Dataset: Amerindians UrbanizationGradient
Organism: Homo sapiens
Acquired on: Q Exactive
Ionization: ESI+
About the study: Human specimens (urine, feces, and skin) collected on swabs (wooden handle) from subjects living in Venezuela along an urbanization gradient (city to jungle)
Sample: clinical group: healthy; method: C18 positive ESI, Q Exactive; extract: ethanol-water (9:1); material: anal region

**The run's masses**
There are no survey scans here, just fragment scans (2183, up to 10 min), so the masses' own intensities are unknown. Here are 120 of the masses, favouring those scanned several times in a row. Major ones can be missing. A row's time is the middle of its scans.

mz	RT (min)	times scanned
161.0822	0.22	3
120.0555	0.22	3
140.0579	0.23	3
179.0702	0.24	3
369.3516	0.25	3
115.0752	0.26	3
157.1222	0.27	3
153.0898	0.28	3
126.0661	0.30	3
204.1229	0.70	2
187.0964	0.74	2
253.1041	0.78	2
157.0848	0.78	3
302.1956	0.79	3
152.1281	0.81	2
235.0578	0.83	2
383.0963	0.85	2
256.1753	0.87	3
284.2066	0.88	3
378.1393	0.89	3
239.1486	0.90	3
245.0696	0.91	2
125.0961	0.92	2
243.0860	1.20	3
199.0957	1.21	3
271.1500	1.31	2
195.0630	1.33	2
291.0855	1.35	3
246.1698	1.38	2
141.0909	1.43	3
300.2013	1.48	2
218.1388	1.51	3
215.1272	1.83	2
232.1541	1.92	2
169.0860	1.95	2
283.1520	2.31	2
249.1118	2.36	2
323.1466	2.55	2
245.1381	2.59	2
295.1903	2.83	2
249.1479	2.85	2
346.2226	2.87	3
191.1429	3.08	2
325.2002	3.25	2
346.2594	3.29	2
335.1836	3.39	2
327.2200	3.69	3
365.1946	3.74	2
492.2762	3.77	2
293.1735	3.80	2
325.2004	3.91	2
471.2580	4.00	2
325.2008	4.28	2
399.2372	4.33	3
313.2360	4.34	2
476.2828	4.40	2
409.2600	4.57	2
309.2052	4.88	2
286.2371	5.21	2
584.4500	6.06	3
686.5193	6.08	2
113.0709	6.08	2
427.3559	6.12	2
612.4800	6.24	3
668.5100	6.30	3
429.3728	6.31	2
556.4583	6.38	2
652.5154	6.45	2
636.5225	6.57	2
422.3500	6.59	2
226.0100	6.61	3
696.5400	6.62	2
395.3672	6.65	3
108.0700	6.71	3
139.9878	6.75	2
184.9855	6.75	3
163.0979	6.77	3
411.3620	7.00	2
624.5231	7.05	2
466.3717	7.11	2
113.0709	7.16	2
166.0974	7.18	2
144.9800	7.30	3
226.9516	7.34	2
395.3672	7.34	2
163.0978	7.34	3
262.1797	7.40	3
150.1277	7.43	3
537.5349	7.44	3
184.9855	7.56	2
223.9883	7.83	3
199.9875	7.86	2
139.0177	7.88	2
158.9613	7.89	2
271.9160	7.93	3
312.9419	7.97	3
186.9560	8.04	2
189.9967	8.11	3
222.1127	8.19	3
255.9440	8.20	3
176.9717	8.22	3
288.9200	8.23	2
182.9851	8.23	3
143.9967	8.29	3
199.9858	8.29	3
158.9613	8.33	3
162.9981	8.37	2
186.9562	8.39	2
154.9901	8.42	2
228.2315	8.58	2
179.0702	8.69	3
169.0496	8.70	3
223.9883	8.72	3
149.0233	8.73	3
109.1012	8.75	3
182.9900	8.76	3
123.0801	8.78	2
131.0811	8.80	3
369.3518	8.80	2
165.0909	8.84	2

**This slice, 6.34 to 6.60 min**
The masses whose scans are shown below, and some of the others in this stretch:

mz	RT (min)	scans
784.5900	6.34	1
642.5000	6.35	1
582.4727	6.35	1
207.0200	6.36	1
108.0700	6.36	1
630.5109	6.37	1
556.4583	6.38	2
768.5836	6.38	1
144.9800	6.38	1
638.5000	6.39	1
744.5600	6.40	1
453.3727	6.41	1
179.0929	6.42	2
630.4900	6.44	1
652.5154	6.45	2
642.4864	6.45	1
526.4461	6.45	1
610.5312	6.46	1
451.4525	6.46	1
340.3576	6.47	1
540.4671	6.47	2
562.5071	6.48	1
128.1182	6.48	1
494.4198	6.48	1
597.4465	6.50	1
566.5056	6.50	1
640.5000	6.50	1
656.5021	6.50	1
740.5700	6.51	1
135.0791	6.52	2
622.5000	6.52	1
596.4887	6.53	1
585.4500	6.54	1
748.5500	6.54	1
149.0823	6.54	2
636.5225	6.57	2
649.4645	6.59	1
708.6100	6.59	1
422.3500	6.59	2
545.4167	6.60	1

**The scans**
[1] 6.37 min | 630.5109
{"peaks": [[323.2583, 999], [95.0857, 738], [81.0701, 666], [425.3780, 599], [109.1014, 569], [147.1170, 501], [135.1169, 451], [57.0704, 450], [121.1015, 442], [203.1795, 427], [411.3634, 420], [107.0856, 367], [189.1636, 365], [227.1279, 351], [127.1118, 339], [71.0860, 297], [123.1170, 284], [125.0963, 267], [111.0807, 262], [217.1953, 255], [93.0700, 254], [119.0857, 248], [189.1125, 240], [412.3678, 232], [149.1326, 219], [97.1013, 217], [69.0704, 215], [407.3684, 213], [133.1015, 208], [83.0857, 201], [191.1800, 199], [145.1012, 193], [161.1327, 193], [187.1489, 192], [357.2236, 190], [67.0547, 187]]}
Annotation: Tentative composition C39H68NO5+.
Fragment ions:
  425.3780: C30H49O+
  411.3634: C29H47O+
  407.3684: C30H47+
  323.2583: C20H35O3+
  227.1279: C12H19O4+
  217.1953: C16H25+
  203.1795: C15H23+
  191.1800: C14H23+
  189.1636: C14H21+
  189.1125: C9H17O4+
  187.1489: C14H19+
  161.1327: C12H17+
  149.1326: C11H17+
  147.1170: C11H15+
  145.1012: C11H13+
  135.1169: C10H15+
  127.1118: C8H15O+
  123.1170: C9H15+
  119.0857: C9H11+
  111.0807: C7H11O+
  109.1014: C8H13+
  107.0856: C8H11+
  97.1013: C7H13+
  95.0857: C7H11+
  93.0700: C7H9+
  83.0857: C6H11+
  81.0701: C6H9+
  71.0860: C5H11+
  69.0704: C5H9+
  67.0547: C5H7+
  57.0704: C4H9+

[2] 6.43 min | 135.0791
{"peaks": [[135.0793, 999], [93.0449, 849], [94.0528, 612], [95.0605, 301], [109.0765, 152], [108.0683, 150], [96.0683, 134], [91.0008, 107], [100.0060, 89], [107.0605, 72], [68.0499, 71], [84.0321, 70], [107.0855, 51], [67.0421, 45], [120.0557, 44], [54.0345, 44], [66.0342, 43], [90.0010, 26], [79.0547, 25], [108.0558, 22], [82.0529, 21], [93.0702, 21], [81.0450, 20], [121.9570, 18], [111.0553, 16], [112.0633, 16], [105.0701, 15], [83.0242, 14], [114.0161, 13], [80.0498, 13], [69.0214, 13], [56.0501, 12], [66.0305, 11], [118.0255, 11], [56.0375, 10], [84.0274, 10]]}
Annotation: Losses from the precursor: HCN to 108.0683. By mass alone: 107.0855 C8H11+, 107.0605 C6H7N2+, 95.0605 C5H7N2+, 93.0449 C5H5N2+, 68.0499 C4H6N+, 66.0342 C4H4N+.

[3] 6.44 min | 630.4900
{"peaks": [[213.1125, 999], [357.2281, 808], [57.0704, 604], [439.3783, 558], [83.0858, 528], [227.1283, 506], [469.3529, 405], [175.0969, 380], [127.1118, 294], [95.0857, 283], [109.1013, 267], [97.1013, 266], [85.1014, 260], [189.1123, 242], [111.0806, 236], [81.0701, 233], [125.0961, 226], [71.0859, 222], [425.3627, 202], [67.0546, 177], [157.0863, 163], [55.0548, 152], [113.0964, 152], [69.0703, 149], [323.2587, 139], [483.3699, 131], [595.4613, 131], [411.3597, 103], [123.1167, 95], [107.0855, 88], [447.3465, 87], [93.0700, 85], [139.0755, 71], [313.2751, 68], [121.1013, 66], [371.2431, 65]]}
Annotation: By mass alone: 157.0863 C8H13O3+, 123.1167 C9H15+, 113.0964 C7H13O+, 109.1013 C8H13+, 107.0855 C8H11+, 97.1013 C7H13+, 95.0857 C7H11+, 93.0700 C7H9+, 85.1014 C6H13+, 83.0858 C6H11+, 81.0701 C6H9+, 71.0859 C5H11+, 69.0703 C5H9+, 67.0546 C5H7+, 57.0704 C4H9+, 55.0548 C4H7+.

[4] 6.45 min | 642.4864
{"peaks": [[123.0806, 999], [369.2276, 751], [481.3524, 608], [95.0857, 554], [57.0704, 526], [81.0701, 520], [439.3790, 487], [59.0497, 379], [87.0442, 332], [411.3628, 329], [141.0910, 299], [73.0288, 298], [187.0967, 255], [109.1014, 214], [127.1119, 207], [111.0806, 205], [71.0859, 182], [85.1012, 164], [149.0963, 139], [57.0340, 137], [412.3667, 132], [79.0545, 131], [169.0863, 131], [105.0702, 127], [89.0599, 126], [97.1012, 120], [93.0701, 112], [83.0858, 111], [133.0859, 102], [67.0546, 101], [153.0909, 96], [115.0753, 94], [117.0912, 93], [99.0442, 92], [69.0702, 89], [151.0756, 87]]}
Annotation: By mass alone: 117.0912 C6H13O2+, 109.1014 C8H13+, 105.0702 C8H9+, 97.1012 C7H13+, 95.0857 C7H11+, 93.0701 C7H9+, 89.0599 C4H9O2+, 87.0442 C4H7O2+, 85.1012 C6H13+, 83.0858 C6H11+, 81.0701 C6H9+, 79.0545 C6H7+, 73.0288 C3H5O2+, 71.0859 C5H11+, 69.0702 C5H9+, 67.0546 C5H7+, 59.0497 C3H7O+, 57.0704 C4H9+, 57.0340 C3H5O+.

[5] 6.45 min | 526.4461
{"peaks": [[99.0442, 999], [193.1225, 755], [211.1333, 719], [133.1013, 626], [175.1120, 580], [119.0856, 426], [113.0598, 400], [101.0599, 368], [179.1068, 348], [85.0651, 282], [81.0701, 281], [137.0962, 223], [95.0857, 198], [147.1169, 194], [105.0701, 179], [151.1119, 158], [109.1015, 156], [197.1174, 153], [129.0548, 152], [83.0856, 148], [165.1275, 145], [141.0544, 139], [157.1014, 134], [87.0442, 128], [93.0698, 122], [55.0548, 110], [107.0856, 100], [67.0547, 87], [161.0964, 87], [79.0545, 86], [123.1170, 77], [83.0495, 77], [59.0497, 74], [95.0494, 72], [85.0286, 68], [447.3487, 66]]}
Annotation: Candidate ion formulas, none certain: C31H60NO5+, score 0.84. If C31H60NO5+: fragment formulas: 211.1333 C12H19O3+, 197.1174 C11H17O3+, 193.1225 C12H17O2+, 179.1068 C11H15O2+, 175.1120 C12H15O+, 165.1275 C11H17O+, 161.0964 C11H13O+, 157.1014 C12H13+, 151.1119 C10H15O+, 147.1169 C11H15+, 141.0544 C7H9O3+, 137.0962 C9H13O+, 129.0548 C6H9O3+, 123.1170 C9H15+, 119.0856 C9H11+, 113.0598 C6H9O2+, 109.1015 C8H13+, 107.0856 C8H11+, 105.0701 C8H9+, 101.0599 C5H9O2+, 99.0442 C5H7O2+, 95.0857 C7H11+, 95.0494 C6H7O+, 93.0698 C7H9+, 87.0442 C4H7O2+, 85.0651 C5H9O+, 85.0286 C4H5O2+, 83.0856 C6H11+, 83.0495 C5H7O+, 81.0701 C6H9+, 79.0545 C6H7+, 67.0547 C5H7+, 59.0497 C3H7O+, 55.0548 C4H7+.

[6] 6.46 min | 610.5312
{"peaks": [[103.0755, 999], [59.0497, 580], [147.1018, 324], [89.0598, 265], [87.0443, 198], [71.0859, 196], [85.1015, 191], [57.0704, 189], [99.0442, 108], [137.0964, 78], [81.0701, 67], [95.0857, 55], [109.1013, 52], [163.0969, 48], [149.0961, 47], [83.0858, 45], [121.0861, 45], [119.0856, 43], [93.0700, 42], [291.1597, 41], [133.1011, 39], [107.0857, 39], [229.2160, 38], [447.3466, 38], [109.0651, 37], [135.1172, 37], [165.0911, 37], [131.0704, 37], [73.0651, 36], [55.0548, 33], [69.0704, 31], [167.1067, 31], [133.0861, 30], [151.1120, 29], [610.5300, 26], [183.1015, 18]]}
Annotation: By mass alone: 147.1018 C7H15O3+, 137.0964 C9H13O+, 109.1013 C8H13+, 95.0857 C7H11+, 89.0598 C4H9O2+, 87.0443 C4H7O2+, 85.1015 C6H13+, 81.0701 C6H9+, 71.0859 C5H11+, 59.0497 C3H7O+, 57.0704 C4H9+. Commonly read as 89.0598 (polyethylene glycol unit), though other structures fit.

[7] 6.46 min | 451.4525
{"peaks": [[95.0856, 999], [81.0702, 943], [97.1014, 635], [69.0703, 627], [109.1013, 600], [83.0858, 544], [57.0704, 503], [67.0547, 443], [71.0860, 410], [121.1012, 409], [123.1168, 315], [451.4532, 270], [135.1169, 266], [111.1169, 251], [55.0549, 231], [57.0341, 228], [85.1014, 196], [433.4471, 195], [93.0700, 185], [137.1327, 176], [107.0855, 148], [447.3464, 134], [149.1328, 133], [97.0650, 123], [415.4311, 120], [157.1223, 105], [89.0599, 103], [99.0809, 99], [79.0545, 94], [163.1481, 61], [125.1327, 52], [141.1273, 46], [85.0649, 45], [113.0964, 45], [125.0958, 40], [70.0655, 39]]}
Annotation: Candidate ion formulas, none certain: C30H59O2+, score 0.66. If C30H59O2+: fragment formulas: 415.4311 C30H55+, 163.1481 C12H19+, 157.1223 C9H17O2+, 149.1328 C11H17+, 141.1273 C9H17O+, 137.1327 C10H17+, 135.1169 C10H15+, 125.1327 C9H17+, 123.1168 C9H15+, 113.0964 C7H13O+, 111.1169 C8H15+, 109.1013 C8H13+, 107.0855 C8H11+, 99.0809 C6H11O+, 97.1014 C7H13+, 97.0650 C6H9O+, 95.0856 C7H11+, 93.0700 C7H9+, 85.1014 C6H13+, 85.0649 C5H9O+, 83.0858 C6H11+, 81.0702 C6H9+, 79.0545 C6H7+, 71.0860 C5H11+, 69.0703 C5H9+, 67.0547 C5H7+, 57.0704 C4H9+, 57.0341 C3H5O+, 55.0549 C4H7+. Losses from the precursor: 2 H2O to 415.4311.

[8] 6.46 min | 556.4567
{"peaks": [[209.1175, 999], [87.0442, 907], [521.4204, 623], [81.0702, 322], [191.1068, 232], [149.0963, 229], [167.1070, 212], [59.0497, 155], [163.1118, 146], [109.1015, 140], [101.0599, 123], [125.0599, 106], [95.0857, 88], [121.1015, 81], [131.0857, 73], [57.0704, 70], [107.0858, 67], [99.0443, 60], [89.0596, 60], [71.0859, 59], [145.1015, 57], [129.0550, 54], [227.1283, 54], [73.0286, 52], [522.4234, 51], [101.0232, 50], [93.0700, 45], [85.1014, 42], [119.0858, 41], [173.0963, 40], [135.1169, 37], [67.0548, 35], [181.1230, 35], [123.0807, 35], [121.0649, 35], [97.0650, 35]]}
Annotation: Ion C32H62NO6+, likely [M+NH4]+ of C32H58O6; structure open.
Fragment ions:
  521.4204: C32H57O5+ loss of H2O + NH3
  227.1283: C12H19O4+
  209.1175: C12H17O3+
  191.1068: C12H15O2+
  173.0963: C12H13O+
  167.1070: C10H15O2+
  163.1118: C11H15O+
  149.0963: C10H13O+
  145.1015: C11H13+
  131.0857: C10H11+
  129.0550: C6H9O3+
  125.0599: C7H9O2+
  119.0858: C9H11+
  109.1015: C8H13+
  107.0858: C8H11+
  101.0599: C5H9O2+
  101.0232: C4H5O3+
  99.0443: C5H7O2+
  95.0857: C7H11+
  93.0700: C7H9+
  87.0442: C4H7O2+
  85.1014: C6H13+
  81.0702: C6H9+
  73.0286: C3H5O2+
  71.0859: C5H11+
  59.0497: C3H7O+
  57.0704: C4H9+

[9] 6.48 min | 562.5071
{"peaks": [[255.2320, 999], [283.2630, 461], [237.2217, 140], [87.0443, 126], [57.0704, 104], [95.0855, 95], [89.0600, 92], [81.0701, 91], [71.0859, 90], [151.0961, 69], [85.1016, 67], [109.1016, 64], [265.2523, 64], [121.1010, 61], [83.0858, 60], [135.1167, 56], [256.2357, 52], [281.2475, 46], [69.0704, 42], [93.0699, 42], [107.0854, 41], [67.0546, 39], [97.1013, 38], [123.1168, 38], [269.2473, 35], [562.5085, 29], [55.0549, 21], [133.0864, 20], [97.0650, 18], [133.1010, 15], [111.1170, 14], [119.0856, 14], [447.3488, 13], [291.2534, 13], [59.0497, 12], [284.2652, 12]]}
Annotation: Tentative composition C32H68NO6+.
Fragment ions:
  562.5085: precursor
  283.2630: C18H35O2+
  281.2475: C18H33O2+
  265.2523: C18H33O+
  255.2320: C16H31O2+
  237.2217: C16H29O+
  151.0961: C6H15O4+
  135.1167: C10H15+
  109.1016: C8H13+
  107.0854: C8H11+
  95.0855: C7H11+
  93.0699: C7H9+
  87.0443: C4H7O2+
  85.1016: C6H13+
  83.0858: C6H11+
  81.0701: C6H9+
  71.0859: C5H11+
  69.0704: C5H9+
  57.0704: C4H9+

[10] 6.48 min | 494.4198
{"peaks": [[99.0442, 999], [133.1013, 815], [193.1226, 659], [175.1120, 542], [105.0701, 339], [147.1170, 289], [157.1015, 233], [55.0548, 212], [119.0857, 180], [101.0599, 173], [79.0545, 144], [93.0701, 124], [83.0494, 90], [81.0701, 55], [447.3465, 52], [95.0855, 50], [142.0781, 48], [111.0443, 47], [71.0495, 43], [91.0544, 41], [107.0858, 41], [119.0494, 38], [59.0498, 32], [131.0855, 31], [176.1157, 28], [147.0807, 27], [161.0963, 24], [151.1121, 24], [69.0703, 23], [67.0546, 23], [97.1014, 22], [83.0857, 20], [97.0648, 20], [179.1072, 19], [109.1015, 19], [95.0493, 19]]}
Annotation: Ion C30H56NO4+, likely [M+NH4]+ of C30H52O4; structure open.
Fragment ions:
  193.1226: C12H17O2+
  175.1120: C12H15O+
  157.1015: C12H13+
  147.1170: C11H15+
  119.0857: C9H11+
  111.0443: C6H7O2+
  107.0858: C8H11+
  105.0701: C8H9+
  101.0599: C5H9O2+
  99.0442: C5H7O2+
  95.0855: C7H11+
  93.0701: C7H9+
  91.0544: C7H7+
  83.0494: C5H7O+
  81.0701: C6H9+
  79.0545: C6H7+
  71.0495: C4H7O+
  55.0548: C4H7+

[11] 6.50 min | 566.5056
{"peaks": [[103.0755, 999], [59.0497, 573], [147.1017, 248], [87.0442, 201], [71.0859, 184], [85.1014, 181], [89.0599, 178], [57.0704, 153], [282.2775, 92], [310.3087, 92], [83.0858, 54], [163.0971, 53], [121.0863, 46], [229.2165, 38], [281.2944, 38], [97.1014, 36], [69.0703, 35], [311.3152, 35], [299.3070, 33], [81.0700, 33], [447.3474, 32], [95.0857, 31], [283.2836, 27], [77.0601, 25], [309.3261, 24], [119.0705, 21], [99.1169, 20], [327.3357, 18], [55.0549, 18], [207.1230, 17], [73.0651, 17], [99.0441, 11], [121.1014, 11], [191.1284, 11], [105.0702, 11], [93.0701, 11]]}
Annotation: By mass alone: 89.0599 C4H9O2+, 87.0442 C4H7O2+, 85.1014 C6H13+, 83.0858 C6H11+, 71.0859 C5H11+, 59.0497 C3H7O+, 57.0704 C4H9+. Commonly read as 89.0599 (polyethylene glycol unit), though other structures fit.

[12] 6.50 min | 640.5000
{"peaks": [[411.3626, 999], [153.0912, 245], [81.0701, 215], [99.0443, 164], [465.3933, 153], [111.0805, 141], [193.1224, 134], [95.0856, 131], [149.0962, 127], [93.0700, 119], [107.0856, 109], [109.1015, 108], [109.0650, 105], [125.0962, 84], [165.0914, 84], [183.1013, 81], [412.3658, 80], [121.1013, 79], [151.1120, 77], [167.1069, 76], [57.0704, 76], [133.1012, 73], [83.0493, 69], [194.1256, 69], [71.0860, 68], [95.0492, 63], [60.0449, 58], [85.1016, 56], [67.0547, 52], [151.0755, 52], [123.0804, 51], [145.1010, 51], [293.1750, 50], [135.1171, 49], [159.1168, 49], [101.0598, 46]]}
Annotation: By mass alone: 145.1010 C11H13+, 109.1015 C8H13+, 109.0650 C7H9O+, 107.0856 C8H11+, 99.0443 C5H7O2+, 95.0856 C7H11+, 93.0700 C7H9+, 85.1016 C6H13+, 83.0493 C5H7O+, 81.0701 C6H9+, 71.0860 C5H11+, 67.0547 C5H7+, 60.0449 C2H6NO+, 57.0704 C4H9+.

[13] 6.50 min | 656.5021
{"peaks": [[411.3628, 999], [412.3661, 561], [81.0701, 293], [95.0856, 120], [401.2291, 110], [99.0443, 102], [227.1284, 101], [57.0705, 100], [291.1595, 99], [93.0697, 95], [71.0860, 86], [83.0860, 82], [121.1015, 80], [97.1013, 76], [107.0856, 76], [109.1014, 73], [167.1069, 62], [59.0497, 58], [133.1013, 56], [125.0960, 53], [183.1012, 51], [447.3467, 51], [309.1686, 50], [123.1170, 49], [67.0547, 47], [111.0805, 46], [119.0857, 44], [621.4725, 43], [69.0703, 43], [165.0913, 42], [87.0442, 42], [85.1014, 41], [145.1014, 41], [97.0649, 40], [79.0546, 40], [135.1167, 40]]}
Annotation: By mass alone: 109.1014 C8H13+, 107.0856 C8H11+, 99.0443 C5H7O2+, 97.1013 C7H13+, 95.0856 C7H11+, 93.0697 C7H9+, 83.0860 C6H11+, 81.0701 C6H9+, 71.0860 C5H11+, 59.0497 C3H7O+, 57.0705 C4H9+.

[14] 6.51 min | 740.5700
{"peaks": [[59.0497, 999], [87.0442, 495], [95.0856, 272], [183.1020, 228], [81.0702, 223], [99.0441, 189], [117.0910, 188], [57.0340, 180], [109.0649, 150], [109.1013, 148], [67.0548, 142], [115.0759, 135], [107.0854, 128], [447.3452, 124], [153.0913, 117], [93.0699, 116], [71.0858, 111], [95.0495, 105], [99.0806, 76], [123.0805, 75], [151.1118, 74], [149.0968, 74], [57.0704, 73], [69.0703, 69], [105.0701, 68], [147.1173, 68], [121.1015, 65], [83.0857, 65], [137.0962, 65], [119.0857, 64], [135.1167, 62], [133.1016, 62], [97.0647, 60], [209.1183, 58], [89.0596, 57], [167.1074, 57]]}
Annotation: Tentative composition C42H78NO9+. A better scan would help confirm this.
Fragment ions:
  447.3452: C28H47O4+
  209.1183: C12H17O3+
  183.1020: C10H15O3+
  167.1074: C10H15O2+
  153.0913: C9H13O2+
  151.1118: C10H15O+
  149.0968: C10H13O+
  147.1173: C11H15+
  137.0962: C9H13O+
  135.1167: C10H15+
  119.0857: C9H11+
  117.0910: C6H13O2+
  115.0759: C6H11O2+
  109.1013: C8H13+
  109.0649: C7H9O+
  107.0854: C8H11+
  105.0701: C8H9+
  99.0806: C6H11O+
  99.0441: C5H7O2+
  97.0647: C6H9O+
  95.0856: C7H11+
  95.0495: C6H7O+
  93.0699: C7H9+
  87.0442: C4H7O2+
  83.0857: C6H11+
  81.0702: C6H9+
  71.0858: C5H11+
  69.0703: C5H9+
  67.0548: C5H7+
  59.0497: C3H7O+
  57.0704: C4H9+
  57.0340: C3H5O+

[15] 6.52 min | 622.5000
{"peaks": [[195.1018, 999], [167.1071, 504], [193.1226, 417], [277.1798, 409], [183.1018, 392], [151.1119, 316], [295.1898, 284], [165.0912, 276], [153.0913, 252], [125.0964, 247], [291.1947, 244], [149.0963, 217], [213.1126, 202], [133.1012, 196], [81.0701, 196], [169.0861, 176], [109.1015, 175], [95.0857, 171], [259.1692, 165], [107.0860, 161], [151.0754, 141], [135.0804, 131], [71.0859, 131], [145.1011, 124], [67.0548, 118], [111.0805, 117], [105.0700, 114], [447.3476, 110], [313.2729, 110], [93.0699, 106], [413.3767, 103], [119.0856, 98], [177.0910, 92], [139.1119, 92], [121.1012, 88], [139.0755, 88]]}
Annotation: By mass alone: 149.0963 C10H13O+, 145.1011 C11H13+, 119.0856 C9H11+, 109.1015 C8H13+, 107.0860 C8H11+, 105.0700 C8H9+, 95.0857 C7H11+, 93.0699 C7H9+, 81.0701 C6H9+, 71.0859 C5H11+, 67.0548 C5H7+.

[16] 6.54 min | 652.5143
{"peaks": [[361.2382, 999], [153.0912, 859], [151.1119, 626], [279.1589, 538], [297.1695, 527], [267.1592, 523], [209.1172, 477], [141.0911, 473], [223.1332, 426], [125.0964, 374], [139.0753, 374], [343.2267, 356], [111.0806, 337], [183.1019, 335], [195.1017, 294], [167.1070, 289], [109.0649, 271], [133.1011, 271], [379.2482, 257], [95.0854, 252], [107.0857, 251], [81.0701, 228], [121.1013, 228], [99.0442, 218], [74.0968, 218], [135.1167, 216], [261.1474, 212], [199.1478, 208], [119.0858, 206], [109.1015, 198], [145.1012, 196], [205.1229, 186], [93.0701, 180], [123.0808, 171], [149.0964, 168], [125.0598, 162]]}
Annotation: Tentative composition C38H70NO7+.
Fragment ions:
  379.2482: C22H35O5+
  343.2267: C22H31O3+
  297.1695: C16H25O5+
  279.1589: C16H23O4+
  267.1592: C15H23O4+
  261.1474: C16H21O3+
  223.1332: C13H19O3+
  209.1172: C12H17O3+
  205.1229: C13H17O2+
  199.1478: C15H19+
  195.1017: C11H15O3+
  183.1019: C10H15O3+
  167.1070: C10H15O2+
  153.0912: C9H13O2+
  151.1119: C10H15O+
  149.0964: C10H13O+
  145.1012: C11H13+
  141.0911: C8H13O2+
  139.0753: C8H11O2+
  135.1167: C10H15+
  125.0598: C7H9O2+
  119.0858: C9H11+
  111.0806: C7H11O+
  109.1015: C8H13+
  109.0649: C7H9O+
  107.0857: C8H11+
  99.0442: C5H7O2+
  95.0854: C7H11+
  93.0701: C7H9+
  81.0701: C6H9+

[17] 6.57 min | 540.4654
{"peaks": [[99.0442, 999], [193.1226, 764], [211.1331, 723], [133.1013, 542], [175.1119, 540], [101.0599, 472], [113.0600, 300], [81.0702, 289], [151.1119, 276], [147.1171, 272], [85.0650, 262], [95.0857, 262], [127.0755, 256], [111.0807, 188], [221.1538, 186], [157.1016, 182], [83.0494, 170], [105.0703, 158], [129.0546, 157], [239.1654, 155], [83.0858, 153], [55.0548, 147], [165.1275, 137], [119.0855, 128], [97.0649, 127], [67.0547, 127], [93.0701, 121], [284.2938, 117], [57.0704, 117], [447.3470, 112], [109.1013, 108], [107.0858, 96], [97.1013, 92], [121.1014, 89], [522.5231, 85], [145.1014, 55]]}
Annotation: Tentative composition C32H62NO5+.
Fragment ions:
  284.2938: C18H38NO+
  239.1654: C14H23O3+
  221.1538: C14H21O2+
  211.1331: C12H19O3+
  193.1226: C12H17O2+
  175.1119: C12H15O+
  165.1275: C11H17O+
  157.1016: C12H13+
  151.1119: C10H15O+
  147.1171: C11H15+
  145.1014: C11H13+
  129.0546: C6H9O3+
  127.0755: C7H11O2+
  119.0855: C9H11+
  113.0600: C6H9O2+
  111.0807: C7H11O+
  109.1013: C8H13+
  107.0858: C8H11+
  105.0703: C8H9+
  101.0599: C5H9O2+
  99.0442: C5H7O2+
  97.1013: C7H13+
  97.0649: C6H9O+
  95.0857: C7H11+
  93.0701: C7H9+
  85.0650: C5H9O+
  83.0858: C6H11+
  83.0494: C5H7O+
  81.0702: C6H9+
  67.0547: C5H7+
  57.0704: C4H9+
  55.0548: C4H7+

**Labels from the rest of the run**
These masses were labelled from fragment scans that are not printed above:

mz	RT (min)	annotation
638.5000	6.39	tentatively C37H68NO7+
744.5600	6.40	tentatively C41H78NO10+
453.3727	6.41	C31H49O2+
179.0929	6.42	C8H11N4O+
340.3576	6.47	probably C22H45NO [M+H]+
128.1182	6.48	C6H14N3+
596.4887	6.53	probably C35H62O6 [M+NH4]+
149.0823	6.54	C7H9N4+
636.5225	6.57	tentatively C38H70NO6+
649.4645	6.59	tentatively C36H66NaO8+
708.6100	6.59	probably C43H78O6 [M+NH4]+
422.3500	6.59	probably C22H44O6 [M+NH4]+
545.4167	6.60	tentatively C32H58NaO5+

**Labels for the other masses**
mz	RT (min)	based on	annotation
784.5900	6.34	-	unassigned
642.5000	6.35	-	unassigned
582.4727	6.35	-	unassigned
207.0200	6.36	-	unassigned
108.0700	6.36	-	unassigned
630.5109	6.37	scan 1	tentatively C39H68NO5+
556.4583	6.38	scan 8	probably C32H58O6 [M+NH4]+
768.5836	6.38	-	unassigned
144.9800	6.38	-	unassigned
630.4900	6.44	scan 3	unassigned
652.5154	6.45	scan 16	tentatively C38H70NO7+
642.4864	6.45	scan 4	unassigned
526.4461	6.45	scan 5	unassigned
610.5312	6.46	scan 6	unassigned
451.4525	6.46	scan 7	unassigned
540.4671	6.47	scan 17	tentatively C32H62NO5+
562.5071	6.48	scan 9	tentatively C32H68NO6+
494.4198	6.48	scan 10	probably C30H52O4 [M+NH4]+
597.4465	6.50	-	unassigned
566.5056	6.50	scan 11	unassigned
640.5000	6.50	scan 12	unassigned
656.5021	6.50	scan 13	unassigned
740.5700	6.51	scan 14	tentatively C42H78NO9+
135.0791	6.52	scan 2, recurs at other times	unassigned (perhaps background, or a peak's tail)
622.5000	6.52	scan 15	unassigned
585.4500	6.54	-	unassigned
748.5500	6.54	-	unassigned